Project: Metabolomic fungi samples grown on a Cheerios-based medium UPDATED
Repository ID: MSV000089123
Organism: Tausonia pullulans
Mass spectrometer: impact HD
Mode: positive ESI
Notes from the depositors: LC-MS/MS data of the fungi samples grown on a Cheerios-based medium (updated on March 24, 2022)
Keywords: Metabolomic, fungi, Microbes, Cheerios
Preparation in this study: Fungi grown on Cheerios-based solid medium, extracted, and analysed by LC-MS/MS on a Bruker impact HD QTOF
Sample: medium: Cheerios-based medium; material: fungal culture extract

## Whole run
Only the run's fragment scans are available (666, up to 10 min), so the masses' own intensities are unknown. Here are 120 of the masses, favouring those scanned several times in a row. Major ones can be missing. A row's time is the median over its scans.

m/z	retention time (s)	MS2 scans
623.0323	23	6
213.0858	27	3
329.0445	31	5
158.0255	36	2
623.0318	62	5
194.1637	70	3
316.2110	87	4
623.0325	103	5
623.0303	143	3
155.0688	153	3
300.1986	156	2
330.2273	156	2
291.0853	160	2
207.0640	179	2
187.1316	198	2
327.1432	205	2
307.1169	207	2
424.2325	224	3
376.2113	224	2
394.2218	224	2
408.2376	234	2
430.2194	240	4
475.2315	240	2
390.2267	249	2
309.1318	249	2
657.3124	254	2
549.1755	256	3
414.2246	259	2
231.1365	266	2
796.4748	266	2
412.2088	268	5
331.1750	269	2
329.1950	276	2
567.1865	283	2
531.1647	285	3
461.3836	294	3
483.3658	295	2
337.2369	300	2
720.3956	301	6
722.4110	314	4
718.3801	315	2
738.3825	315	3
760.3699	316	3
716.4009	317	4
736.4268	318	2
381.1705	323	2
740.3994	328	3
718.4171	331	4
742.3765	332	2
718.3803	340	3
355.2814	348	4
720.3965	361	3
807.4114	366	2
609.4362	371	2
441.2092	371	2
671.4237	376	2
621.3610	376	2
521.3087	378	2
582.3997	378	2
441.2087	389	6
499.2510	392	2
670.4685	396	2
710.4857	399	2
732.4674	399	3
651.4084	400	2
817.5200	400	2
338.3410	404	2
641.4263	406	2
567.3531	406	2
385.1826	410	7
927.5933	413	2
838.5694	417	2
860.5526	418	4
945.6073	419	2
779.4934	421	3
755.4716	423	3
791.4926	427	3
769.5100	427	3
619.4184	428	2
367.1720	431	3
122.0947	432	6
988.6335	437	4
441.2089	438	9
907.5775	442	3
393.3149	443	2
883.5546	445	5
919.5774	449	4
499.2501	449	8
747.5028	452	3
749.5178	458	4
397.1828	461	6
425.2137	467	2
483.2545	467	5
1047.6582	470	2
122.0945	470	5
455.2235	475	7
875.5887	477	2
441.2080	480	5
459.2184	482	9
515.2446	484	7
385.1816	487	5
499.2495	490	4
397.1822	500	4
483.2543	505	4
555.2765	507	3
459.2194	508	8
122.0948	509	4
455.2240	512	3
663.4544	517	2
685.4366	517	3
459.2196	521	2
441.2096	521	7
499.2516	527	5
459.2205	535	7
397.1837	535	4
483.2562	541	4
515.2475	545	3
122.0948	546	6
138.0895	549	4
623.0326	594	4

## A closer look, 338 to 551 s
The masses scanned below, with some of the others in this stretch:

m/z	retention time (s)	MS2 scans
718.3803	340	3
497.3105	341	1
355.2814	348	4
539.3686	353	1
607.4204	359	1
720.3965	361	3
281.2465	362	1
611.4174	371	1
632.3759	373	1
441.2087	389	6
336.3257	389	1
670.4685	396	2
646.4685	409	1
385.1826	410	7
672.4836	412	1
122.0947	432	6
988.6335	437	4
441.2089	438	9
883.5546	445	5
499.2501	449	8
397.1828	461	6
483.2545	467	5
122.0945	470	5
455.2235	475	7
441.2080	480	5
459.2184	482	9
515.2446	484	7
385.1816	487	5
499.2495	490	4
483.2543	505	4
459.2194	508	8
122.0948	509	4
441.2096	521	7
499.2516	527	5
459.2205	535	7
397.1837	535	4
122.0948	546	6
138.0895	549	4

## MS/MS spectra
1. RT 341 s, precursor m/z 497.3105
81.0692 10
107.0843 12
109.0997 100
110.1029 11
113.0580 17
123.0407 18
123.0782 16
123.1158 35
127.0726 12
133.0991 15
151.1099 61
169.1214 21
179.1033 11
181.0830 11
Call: Best ion formula, uncertain: C27H45O8+.
Peak assignments: 169.1214 = C10H17O2+ | 151.1099 = C10H15O+ | 133.0991 = C10H13+ | 123.1158 = C9H15+ | 113.0580 = C6H9O2+ | 109.0997 = C8H13+ | 107.0843 = C8H11+ | 81.0692 = C6H9+

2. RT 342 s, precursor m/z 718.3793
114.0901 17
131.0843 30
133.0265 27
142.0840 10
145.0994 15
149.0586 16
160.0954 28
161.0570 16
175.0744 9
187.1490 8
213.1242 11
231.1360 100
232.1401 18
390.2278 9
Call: Fragments with one fitting formula: 160.0954 C7H14NO3+, 145.0994 C11H13+, 131.0843 C10H11+, 114.0901 C6H12NO+.

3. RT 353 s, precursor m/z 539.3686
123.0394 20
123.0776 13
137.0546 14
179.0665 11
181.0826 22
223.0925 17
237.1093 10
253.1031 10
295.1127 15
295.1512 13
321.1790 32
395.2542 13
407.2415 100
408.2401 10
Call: Not annotated.

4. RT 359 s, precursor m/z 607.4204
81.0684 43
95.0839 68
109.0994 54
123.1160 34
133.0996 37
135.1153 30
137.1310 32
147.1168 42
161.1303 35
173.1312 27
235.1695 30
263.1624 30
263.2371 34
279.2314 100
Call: Ion formula C35H59O8+; adduct and structure open.
Peak assignments: 263.1624 = C16H23O3+ | 173.1312 = C13H17+ | 161.1303 = C12H17+ | 137.1310 = C10H17+ | 135.1153 = C10H15+ | 133.0996 = C10H13+ | 123.1160 = C9H15+ | 109.0994 = C8H13+ | 95.0839 = C7H11+ | 81.0684 = C6H9+

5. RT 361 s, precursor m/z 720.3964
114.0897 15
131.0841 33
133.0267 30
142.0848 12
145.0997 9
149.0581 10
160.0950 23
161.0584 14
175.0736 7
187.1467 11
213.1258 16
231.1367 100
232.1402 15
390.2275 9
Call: Fragments with one fitting formula: 145.0997 C11H13+, 142.0848 C7H12NO2+, 131.0841 C10H11+.

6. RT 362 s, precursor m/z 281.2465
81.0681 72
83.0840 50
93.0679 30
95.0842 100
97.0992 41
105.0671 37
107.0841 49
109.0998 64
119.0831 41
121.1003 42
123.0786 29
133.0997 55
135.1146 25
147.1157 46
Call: Ion formula C18H33O2+; adduct and structure open. Likely class: Fatty Acyls.
Peak assignments: 147.1157 = C11H15+ | 135.1146 = C10H15+ | 133.0997 = C10H13+ | 123.0786 = C8H11O+ | 121.1003 = C9H13+ | 109.0998 = C8H13+ | 107.0841 = C8H11+ | 95.0842 = C7H11+ | 83.0840 = C6H11+ | 81.0681 = C6H9+

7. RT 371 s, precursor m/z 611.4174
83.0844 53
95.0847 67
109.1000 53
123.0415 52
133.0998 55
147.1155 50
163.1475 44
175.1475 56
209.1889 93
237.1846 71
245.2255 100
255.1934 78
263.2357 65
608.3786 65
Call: Fragments with one fitting formula: 147.1155 C11H15+, 133.0998 C10H13+, 109.1000 C8H13+, 95.0847 C7H11+, 83.0844 C6H11+.

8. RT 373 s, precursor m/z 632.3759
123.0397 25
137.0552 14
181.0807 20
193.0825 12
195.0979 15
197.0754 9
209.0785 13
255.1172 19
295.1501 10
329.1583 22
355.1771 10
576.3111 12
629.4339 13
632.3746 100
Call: Neutral losses: C4H8 to 576.3111.

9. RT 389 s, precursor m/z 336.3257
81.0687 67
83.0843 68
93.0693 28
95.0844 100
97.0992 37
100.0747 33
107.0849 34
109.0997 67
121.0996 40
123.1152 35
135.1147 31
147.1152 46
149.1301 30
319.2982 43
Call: Likely formula C22H41NO ([M+H]+, ion C22H42NO+).
Peak assignments: 149.1301 = C11H17+ | 147.1152 = C11H15+ | 135.1147 = C10H15+ | 123.1152 = C9H15+ | 121.0996 = C9H13+ | 109.0997 = C8H13+ | 107.0849 = C8H11+ | 100.0747 = C5H10NO+ | 95.0844 = C7H11+ | 93.0693 = C7H9+ | 83.0843 = C6H11+ | 81.0687 = C6H9+

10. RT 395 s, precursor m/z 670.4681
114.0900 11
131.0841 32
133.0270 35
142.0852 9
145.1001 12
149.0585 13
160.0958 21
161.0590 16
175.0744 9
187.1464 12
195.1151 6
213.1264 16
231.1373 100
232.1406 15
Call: Fragments with one fitting formula: 160.0958 C7H14NO3+, 145.1001 C11H13+, 142.0852 C7H12NO2+, 131.0841 C10H11+.

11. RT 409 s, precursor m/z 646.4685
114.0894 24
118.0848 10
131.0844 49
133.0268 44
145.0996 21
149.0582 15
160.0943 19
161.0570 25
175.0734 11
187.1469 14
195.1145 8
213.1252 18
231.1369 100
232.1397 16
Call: Fragments with one fitting formula: 145.0996 C11H13+, 131.0844 C10H11+, 118.0848 C5H12NO2+.

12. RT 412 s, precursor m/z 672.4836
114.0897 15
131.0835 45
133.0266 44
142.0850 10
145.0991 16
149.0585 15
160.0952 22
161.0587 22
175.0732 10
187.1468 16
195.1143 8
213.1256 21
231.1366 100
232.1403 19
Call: Fragments with one fitting formula: 160.0952 C7H14NO3+, 145.0991 C11H13+, 142.0850 C7H12NO2+, 131.0835 C10H11+.

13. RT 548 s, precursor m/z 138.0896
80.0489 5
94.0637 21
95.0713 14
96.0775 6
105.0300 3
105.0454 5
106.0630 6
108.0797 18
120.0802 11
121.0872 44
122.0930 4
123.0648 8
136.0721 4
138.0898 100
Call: Likely formula C8H11NO ([M+H]+, ion C8H12NO+).
Peak assignments: 138.0898 = precursor | 121.0872 = C8H11N+• | 120.0802 = C8H10N+ (H2O lost) | 108.0797 = C7H10N+ (CH2O lost) | 94.0637 = C6H8N+ (C2H4O lost) | 80.0489 = C5H6N+ (C3H6O lost)

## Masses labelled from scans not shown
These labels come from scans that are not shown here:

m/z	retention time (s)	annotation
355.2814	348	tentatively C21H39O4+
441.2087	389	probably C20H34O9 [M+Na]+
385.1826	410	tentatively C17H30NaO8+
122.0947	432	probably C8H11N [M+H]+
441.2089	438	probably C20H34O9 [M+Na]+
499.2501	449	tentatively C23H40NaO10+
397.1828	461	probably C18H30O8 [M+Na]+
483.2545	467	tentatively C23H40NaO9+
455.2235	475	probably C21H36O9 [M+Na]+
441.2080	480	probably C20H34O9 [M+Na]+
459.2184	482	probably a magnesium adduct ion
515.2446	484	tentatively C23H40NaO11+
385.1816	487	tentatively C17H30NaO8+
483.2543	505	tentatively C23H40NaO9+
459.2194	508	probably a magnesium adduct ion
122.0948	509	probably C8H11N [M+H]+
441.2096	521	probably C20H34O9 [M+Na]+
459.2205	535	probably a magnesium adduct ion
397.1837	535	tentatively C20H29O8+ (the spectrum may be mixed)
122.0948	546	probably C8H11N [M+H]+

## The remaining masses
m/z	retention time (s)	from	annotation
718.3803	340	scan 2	unknown
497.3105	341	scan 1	tentatively C27H45O8+
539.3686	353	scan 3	unknown
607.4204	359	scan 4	C35H59O8+
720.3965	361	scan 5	unknown
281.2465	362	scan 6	C18H33O2+
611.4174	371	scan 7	unknown
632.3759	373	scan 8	unknown
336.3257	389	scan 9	probably C22H41NO [M+H]+
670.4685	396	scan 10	unknown
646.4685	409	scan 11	unknown
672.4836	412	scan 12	unknown
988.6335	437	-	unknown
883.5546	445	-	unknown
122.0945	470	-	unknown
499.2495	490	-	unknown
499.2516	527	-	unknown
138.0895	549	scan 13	probably C8H11NO [M+H]+